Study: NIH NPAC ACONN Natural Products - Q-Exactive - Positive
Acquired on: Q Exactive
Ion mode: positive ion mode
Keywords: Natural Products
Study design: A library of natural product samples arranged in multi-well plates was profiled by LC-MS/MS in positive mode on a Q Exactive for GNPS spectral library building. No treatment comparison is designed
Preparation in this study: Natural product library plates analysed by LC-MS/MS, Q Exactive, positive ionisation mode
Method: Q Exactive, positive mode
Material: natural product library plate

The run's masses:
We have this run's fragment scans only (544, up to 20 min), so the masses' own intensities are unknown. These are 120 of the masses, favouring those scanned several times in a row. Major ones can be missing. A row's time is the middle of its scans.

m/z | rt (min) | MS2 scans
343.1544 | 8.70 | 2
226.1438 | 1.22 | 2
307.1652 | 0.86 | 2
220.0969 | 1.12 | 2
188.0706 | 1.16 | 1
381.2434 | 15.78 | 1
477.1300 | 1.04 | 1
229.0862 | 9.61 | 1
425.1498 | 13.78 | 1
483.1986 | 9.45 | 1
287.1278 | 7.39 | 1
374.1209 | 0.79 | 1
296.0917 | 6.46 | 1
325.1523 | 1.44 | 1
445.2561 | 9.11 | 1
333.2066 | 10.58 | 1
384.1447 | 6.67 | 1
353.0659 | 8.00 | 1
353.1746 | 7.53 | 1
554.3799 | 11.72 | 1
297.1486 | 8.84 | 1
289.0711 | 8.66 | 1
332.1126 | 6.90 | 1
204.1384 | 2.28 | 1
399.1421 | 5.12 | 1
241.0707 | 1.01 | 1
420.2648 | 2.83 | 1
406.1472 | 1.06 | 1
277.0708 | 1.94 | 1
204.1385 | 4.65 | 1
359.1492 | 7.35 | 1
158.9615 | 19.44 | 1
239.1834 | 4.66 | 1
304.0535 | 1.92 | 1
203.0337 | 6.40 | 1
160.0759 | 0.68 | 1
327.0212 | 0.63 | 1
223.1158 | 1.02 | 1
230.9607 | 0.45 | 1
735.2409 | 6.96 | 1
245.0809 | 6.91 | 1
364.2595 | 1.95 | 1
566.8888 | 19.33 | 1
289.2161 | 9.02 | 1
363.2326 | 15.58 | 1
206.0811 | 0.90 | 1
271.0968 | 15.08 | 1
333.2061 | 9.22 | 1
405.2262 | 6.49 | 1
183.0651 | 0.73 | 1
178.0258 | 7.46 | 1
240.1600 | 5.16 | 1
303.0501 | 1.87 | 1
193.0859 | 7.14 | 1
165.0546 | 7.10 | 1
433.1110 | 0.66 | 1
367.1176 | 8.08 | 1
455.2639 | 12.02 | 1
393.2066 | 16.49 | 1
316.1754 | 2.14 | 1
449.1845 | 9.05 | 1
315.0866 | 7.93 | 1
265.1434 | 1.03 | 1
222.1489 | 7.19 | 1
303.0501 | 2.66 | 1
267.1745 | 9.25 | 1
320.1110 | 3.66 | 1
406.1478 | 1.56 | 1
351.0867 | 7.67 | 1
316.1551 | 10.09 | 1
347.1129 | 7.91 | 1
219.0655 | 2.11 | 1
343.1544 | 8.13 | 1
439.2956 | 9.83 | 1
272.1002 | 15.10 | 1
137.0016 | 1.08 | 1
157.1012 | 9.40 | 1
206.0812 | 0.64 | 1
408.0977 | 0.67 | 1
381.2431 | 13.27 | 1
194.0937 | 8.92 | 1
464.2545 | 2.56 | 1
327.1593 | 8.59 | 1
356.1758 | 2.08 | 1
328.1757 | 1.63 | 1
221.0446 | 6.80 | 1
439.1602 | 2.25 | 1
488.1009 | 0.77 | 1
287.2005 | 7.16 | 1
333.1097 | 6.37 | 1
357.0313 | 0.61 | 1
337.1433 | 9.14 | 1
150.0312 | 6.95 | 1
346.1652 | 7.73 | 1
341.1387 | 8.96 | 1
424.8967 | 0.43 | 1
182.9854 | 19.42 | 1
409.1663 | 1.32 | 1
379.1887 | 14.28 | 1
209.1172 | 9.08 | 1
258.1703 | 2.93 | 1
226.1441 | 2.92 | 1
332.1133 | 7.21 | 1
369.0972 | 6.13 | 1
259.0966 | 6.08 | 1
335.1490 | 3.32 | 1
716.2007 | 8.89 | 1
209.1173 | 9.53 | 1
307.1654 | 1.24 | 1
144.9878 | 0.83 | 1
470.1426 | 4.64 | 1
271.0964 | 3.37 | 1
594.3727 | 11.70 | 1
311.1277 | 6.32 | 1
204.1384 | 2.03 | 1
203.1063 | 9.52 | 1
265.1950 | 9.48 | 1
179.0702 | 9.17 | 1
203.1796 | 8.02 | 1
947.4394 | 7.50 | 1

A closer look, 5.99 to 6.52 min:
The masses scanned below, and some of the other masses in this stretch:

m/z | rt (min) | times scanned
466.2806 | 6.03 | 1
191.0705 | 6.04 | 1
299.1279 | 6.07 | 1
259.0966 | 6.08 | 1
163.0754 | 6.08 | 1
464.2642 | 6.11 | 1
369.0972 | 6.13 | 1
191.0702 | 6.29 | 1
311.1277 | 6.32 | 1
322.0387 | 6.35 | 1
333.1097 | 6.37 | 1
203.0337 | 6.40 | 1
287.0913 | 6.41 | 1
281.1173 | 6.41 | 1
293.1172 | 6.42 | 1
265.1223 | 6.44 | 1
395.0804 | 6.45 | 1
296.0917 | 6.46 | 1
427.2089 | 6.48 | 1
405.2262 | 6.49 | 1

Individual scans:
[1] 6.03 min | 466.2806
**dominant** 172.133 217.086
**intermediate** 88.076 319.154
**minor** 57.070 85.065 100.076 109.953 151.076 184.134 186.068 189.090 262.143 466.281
Candidate ion formulas, none certain: C25H40NO7+, score 0.88. Under C25H40NO7+: fragment formulas: 319.154 C18H23O5+, 262.143 C15H20NO3+, 217.086 C13H13O3+, 189.090 C12H13O2+, 184.134 C10H18NO2+, 172.133 C9H18NO2+, 151.076 C9H11O2+, 100.076 C5H10NO+, 88.076 C4H10NO+, 85.065 C5H9O+, 57.070 C4H9+.

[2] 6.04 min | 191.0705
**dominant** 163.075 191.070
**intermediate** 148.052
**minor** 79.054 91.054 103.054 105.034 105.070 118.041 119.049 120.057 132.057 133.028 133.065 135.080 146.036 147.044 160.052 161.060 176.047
Ion formula C11H11O3+; adduct and structure open. (p = 1.00).
Annotated peaks: m/z 103.054 C8H7+ (C3H4O3 lost); m/z 105.070 C8H9+ (C3H2O3 lost); m/z 119.049 C8H7O+ (C3H4O2 lost); m/z 133.065 C9H9O+ (C2H2O2 lost); m/z 147.044 C9H7O2+ (C2H4O lost); m/z 148.052 C9H8O2+•; m/z 160.052 C10H8O2+•; m/z 163.075 C10H11O2+ (CO lost); m/z 176.047 C10H8O3+•; m/z 191.070 precursor

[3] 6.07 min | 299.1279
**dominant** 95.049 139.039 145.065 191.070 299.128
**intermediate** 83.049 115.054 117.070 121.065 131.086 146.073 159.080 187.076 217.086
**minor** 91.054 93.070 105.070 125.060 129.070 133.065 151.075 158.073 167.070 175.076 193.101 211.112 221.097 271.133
Ion formula C18H19O4+; adduct and structure open. (p = 0.99).
Annotated peaks: m/z 83.049 C5H7O+; m/z 91.054 C7H7+; m/z 93.070 C7H9+; m/z 95.049 C6H7O+; m/z 105.070 C8H9+; m/z 115.054 C9H7+; m/z 117.070 C9H9+; m/z 121.065 C8H9O+; m/z 125.060 C7H9O2+; m/z 129.070 C10H9+; m/z 131.086 C10H11+; m/z 133.065 C9H9O+; m/z 139.039 C7H7O3+; m/z 145.065 C10H9O+; m/z 146.073 C10H10O+•; m/z 151.075 C9H11O2+; m/z 159.080 C11H11O+; m/z 167.070 C9H11O3+; m/z 175.076 C11H11O2+; m/z 187.076 C12H11O2+; m/z 191.070 C11H11O3+; m/z 193.101 C15H13+; m/z 211.112 C15H15O+ (C3H4O3 lost); m/z 217.086 C13H13O3+ (C5H6O lost); m/z 221.097 C16H13O+ (C2H6O3 lost); m/z 271.133 C17H19O3+ (CO lost); m/z 299.128 precursor

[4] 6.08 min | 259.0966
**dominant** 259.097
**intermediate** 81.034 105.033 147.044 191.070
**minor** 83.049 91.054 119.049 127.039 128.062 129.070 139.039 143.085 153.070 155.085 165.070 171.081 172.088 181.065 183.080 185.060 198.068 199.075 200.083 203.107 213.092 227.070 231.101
Ion formula C15H15O4+; adduct and structure open. (p = 1.00).
Annotated peaks: m/z 81.034 C5H5O+; m/z 83.049 C5H7O+; m/z 91.054 C7H7+; m/z 105.033 C7H5O+; m/z 119.049 C8H7O+; m/z 127.039 C6H7O3+; m/z 128.062 C10H8+•; m/z 129.070 C10H9+; m/z 139.039 C7H7O3+; m/z 143.085 C11H11+; m/z 147.044 C9H7O2+; m/z 153.070 C12H9+; m/z 155.085 C12H11+; m/z 165.070 C13H9+ (C2H6O4 lost); m/z 171.081 C12H11O+ (C3H4O3 lost); m/z 181.065 C13H9O+ (C2H6O3 lost); m/z 183.080 C13H11O+ (C2H4O3 lost); m/z 185.060 C12H9O2+ (C3H6O2 lost); m/z 191.070 C11H11O3+ (C4H4O lost); m/z 198.068 C13H10O2+•; m/z 199.075 C13H11O2+ (C2H4O2 lost); m/z 200.083 C13H12O2+•; m/z 203.107 C13H15O2+ (C2O2 lost); m/z 213.092 C14H13O2+ (CH2O2 lost); m/z 227.070 C14H11O3+ (CH4O lost); m/z 231.101 C14H15O3+ (CO lost); m/z 259.097 precursor

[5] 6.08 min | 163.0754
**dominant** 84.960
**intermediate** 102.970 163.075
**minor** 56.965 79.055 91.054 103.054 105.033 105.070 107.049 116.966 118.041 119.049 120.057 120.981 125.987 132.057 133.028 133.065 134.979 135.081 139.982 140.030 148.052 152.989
Ion formula probably C10H11O2+. Another ion of the same compound would help confirm this. Some main peaks are unassigned, so the spectrum may be mixed.

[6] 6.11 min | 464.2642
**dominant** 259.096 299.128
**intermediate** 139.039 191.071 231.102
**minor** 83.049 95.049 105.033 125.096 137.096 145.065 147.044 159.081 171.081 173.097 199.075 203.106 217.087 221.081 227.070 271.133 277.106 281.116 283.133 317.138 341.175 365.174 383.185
C25H38NO7+; most likely C25H34O7 as [M+NH4]+. No structure assigned. (p = 0.71).
Annotated peaks: m/z 83.049 C5H7O+; m/z 95.049 C6H7O+; m/z 125.096 C8H13O+; m/z 137.096 C9H13O+; m/z 139.039 C7H7O3+; m/z 145.065 C10H9O+; m/z 191.071 C11H11O3+; m/z 199.075 C13H11O2+; m/z 203.106 C13H15O2+; m/z 217.087 C13H13O3+; m/z 231.102 C14H15O3+; m/z 259.096 C15H15O4+; m/z 271.133 C17H19O3+; m/z 317.138 C18H21O5+; m/z 365.174 C23H25O4+

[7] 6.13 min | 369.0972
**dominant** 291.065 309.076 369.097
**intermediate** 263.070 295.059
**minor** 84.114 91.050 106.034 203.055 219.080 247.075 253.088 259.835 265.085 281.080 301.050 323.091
Ion formula C20H17O7+; adduct and structure open. (p = 0.99).
Annotated peaks: m/z 203.055 C8H11O6+; m/z 219.080 C16H11O+; m/z 247.075 C17H11O2+; m/z 263.070 C17H11O3+; m/z 265.085 C17H13O3+; m/z 281.080 C17H13O4+ (C3H4O3 lost); m/z 291.065 C18H11O4+ (C2H6O3 lost); m/z 295.059 C17H11O5+ (C3H6O2 lost); m/z 309.076 C18H13O5+ (C2H4O2 lost); m/z 323.091 C19H15O5+ (CH2O2 lost); m/z 369.097 precursor

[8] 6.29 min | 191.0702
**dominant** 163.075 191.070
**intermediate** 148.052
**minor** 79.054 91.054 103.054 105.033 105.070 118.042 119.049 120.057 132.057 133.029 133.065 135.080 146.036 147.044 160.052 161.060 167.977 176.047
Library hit: 3,4-Dimethoxycinnamic acid; C11H12O4; [M+H-H2O]+; COc1ccc(C=CC(=O)O)cc1OC.
Annotated peaks: m/z 79.054 C6H7+; m/z 103.054 C8H7+ (C3H4O3 lost); m/z 105.070 C8H9+ (C3H2O3 lost); m/z 119.049 C8H7O+ (C3H4O2 lost); m/z 133.029 C8H5O2+ (C3H6O lost); m/z 133.065 C9H9O+ (C2H2O2 lost); m/z 135.080 C9H11O+ (C2O2 lost); m/z 147.044 C9H7O2+ coumaroyl acylium; m/z 148.052 C9H8O2+•; m/z 160.052 C10H8O2+•; m/z 161.060 C10H9O2+ (CH2O lost); m/z 163.075 C10H11O2+ (CO lost); m/z 176.047 C10H8O3+•; m/z 191.070 precursor

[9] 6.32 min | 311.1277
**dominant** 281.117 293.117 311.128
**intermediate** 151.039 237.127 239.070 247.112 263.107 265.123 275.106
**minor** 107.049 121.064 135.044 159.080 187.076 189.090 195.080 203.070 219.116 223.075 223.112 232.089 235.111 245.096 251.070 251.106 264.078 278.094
[M+H]+ of 1,7,8-trihydroxy-3-methyl-2,3,4,7-tetrahydro-1H-benzo[a]anthracen-12-one (C19H18O4); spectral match. CC1Cc2ccc3c(c2C(O)C1)C(=O)c1cccc(O)c1C3O.
Annotated peaks: m/z 107.049 C7H7O+; m/z 135.044 C8H7O2+; m/z 151.039 C8H7O3+; m/z 159.080 C11H11O+; m/z 189.090 C12H13O2+; m/z 195.080 C14H11O+; m/z 203.070 C12H11O3+; m/z 219.116 C17H15+ (C2H4O4 lost); m/z 223.075 C15H11O2+ (C4H8O2 lost); m/z 223.112 C16H15O+ (C3H4O3 lost); m/z 235.111 C17H15O+ (C2H4O3 lost); m/z 237.127 C17H17O+ (C2H2O3 lost); m/z 239.070 C15H11O3+ (C4H8O lost); m/z 245.096 C18H13O+; m/z 247.112 C18H15O+ (CH2O2 + H2O lost); m/z 251.070 C16H11O3+ (C3H8O lost); m/z 251.106 C17H15O2+ (C2H4O2 lost); m/z 263.107 C18H15O2+ (CH4O2 lost); m/z 265.123 C18H17O2+ (CH2O2 lost); m/z 275.106 C19H15O2+ (2 H2O lost); m/z 281.117 C18H17O3+ (CH2O lost); m/z 293.117 C19H17O3+ (H2O lost); m/z 311.128 precursor

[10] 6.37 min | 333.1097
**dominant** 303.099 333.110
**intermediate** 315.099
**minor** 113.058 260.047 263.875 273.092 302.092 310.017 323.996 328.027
Comes out with scan 9, and together they fit one molecule, C19H18O4, as [M+H]+ there and [M+Na]+ here. That would make the ion C19H18NaO4+.
Structure candidates for C19H18O4 [M+Na]+, most likely first: CC1Cc2ccc3c(c2C(O)C1)C(=O)c1cccc(O)c1C3O: 0.17; not listed: 0.83
Annotated peaks: m/z 113.058 C4H10NaO2+; m/z 273.092 C19H13O2+; m/z 302.092 C18H15NaO3+•; m/z 303.099 C18H16NaO3+ (CH2O lost); m/z 315.099 C19H16NaO3+ (H2O lost); m/z 333.110 precursor

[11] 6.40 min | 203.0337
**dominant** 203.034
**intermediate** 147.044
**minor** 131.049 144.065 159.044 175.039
C11H7O4+; most likely C11H6O4 as [M+H]+. No structure assigned. (p = 0.99).
Structure candidates for C11H6O4 [M+H]+, most likely first: Bergaptol, O=c1ccc2c(O)c3ccoc3cc2o1: 0.10; Isobergaptol, O=c1ccc2c(O)cc3occc3c2o1: 0.09; O=c1ccc2cc3c(cc2o1)OC1OC31: 0.07; Heratomol, O=c1ccc2cc(O)c3occc3c2o1: 0.03; not listed: 0.71
Annotated peaks: m/z 131.049 C9H7O+ (C2O3 lost); m/z 147.044 C9H7O2+ (C2O2 lost); m/z 159.044 C10H7O2+ (CO2 lost); m/z 175.039 C10H7O3+ (CO lost); m/z 203.034 precursor

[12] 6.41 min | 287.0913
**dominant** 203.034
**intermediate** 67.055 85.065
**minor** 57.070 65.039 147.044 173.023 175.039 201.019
C16H15O5+; most likely C16H14O5 as [M+H]+. No structure assigned. (p = 0.96).
Structure candidates, most likely first: Heraclenin, CC1(C)OC1COc1c2occc2cc2ccc(=O)oc12 as [M+H]+: 0.27; HY-N3480, C=C(C)C(O)COc1c2occc2cc2ccc(=O)oc12 as [M+H]+: 0.07; Heraclenol, CC(C)(O)C(O)COc1c2occc2cc2ccc(=O)oc12 as [M+H-H2O]+: 0.05; not listed: 0.61
Annotated peaks: m/z 65.039 C5H5+; m/z 67.055 C5H7+; m/z 85.065 C5H9O+; m/z 203.034 C11H7O4+ (C5H8O lost)

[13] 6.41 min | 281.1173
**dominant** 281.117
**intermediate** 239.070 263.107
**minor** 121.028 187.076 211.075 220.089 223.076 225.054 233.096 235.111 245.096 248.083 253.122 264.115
Ion formula C18H17O3+; adduct and structure open. (p = 0.99).
Annotated peaks: m/z 225.054 C14H9O3+ (C4H8 lost); m/z 235.111 C17H15O+ (CH2O2 lost); m/z 239.070 C15H11O3+ (C3H6 lost); m/z 245.096 C18H13O+ (2 H2O lost); m/z 253.122 C17H17O2+ (CO lost); m/z 263.107 C18H15O2+ (H2O lost); m/z 281.117 precursor

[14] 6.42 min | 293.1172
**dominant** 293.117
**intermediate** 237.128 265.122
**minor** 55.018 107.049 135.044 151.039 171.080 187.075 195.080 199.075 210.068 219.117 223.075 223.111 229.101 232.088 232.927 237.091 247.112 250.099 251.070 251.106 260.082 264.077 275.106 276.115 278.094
1,7,8-trihydroxy-3-methyl-2,3,4,7-tetrahydro-1H-benzo[a]anthracen-12-one, C19H18O4, [M+H-H2O]+, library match (level 2). SMILES CC1Cc2ccc3c(c2C(O)C1)C(=O)c1cccc(O)c1C3O.
Annotated peaks: m/z 55.018 C3H3O+; m/z 107.049 C7H7O+; m/z 135.044 C8H7O2+; m/z 151.039 C8H7O3+; m/z 171.080 C12H11O+; m/z 187.075 C12H11O2+; m/z 195.080 C14H11O+ (C5H6O2 lost); m/z 199.075 C13H11O2+ (C6H6O lost); m/z 219.117 C17H15+ (C2H2O3 lost); m/z 223.075 C15H11O2+ (C4H6O lost); m/z 223.111 C16H15O+ (C3H2O2 lost); m/z 229.101 C18H13+ (CH2O2 + H2O lost); m/z 232.088 C17H12O+•; m/z 237.091 C16H13O2+ (C3H4O lost); m/z 237.128 C17H17O+ (C2O2 lost); m/z 247.112 C18H15O+ (CH2O2 lost); m/z 251.070 C16H11O3+ (C3H6 lost); m/z 251.106 C17H15O2+ (C2H2O lost); m/z 260.082 C18H12O2+•; m/z 264.077 C17H12O3+•; m/z 265.122 C18H17O2+ (CO lost); m/z 275.106 C19H15O2+ (H2O lost); m/z 278.094 C18H14O3+•; m/z 293.117 precursor

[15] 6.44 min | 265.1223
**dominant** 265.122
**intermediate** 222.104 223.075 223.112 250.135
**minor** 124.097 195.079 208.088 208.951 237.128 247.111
Ion formula C18H17O2+; adduct and structure open. (p = 0.99).
Annotated peaks: m/z 208.088 C15H12O+•; m/z 222.104 C16H14O+•; m/z 223.075 C15H11O2+ (C3H6 lost); m/z 223.112 C16H15O+ (C2H2O lost); m/z 237.128 C17H17O+ (CO lost); m/z 265.122 precursor

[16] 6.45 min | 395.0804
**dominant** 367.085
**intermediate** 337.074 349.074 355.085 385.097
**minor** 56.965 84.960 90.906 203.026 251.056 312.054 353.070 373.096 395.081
Neutral losses: CO to 367.085, CH2O2 to 349.074.

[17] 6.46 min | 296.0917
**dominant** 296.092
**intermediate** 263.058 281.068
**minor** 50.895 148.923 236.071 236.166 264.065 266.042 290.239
Ion formula C17H14NO4+; adduct and structure open. (p = 1.00). Likely class: Aristolactams.
Annotated peaks: m/z 236.071 C15H10NO2+ (C2H4O2 lost); m/z 263.058 C16H9NO3+•; m/z 264.065 C16H10NO3+ (CH4O lost); m/z 281.068 C16H11NO4+•; m/z 296.092 precursor

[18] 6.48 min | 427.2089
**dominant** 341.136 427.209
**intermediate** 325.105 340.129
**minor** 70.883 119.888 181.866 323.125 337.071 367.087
Ion formula probably C23H32NaO6+. (p = 0.74).
Annotated peaks: m/z 323.125 C18H20NaO4+; m/z 325.105 C17H18NaO5+; m/z 340.129 C18H21NaO5+•; m/z 341.136 C18H22NaO5+ (C5H10O lost); m/z 427.209 precursor

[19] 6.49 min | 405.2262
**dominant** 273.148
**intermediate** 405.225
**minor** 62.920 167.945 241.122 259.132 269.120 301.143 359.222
Ion formula probably C23H33O6+. Another ion of the same compound would help confirm this. (p = 0.68).
Annotated peaks: m/z 241.122 C16H17O2+; m/z 259.132 C16H19O3+; m/z 273.148 C17H21O3+; m/z 301.143 C18H21O4+; m/z 359.222 C22H31O4+ (CH2O2 lost); m/z 405.225 precursor

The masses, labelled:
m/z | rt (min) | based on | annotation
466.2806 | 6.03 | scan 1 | unknown
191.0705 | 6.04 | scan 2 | C11H11O3+
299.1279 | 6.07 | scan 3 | C18H19O4+
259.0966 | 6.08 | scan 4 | C15H15O4+
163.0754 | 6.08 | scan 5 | tentatively C10H11O2+ (the spectrum may be mixed)
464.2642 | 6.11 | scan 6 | probably C25H34O7 [M+NH4]+
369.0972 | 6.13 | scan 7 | C20H17O7+
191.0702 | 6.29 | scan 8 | putatively 3,4-Dimethoxycinnamic acid, C11H12O4 [M+H-H2O]+
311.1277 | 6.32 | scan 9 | putatively 1,7,8-trihydroxy-3-methyl-2,3,4,7-tetrahydro-1H-benzo[a]anthracen-12-one, C19H18O4 [M+H]+
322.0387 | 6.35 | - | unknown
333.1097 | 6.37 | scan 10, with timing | probably [M+Na]+ of the molecule that gives 311.1277 (C19H18O4)
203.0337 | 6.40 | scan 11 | probably C11H6O4 [M+H]+
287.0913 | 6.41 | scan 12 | probably C16H14O5 [M+H]+
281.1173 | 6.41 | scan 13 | C18H17O3+
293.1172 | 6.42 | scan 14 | putatively 1,7,8-trihydroxy-3-methyl-2,3,4,7-tetrahydro-1H-benzo[a]anthracen-12-one, C19H18O4 [M+H-H2O]+
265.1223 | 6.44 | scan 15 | C18H17O2+
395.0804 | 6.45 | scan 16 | unknown
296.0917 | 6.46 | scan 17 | C17H14NO4+
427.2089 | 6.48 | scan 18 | tentatively C23H32NaO6+
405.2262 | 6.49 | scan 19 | tentatively C23H33O6+

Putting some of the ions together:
- At 6.32 min, 2 masses probably come from one molecule, putatively 1,7,8-trihydroxy-3-methyl-2,3,4,7-tetrahydro-1H-benzo[a]anthracen-12-one (C19H18O4): 311.1277 [M+H]+ and 333.1097 [M+Na]+.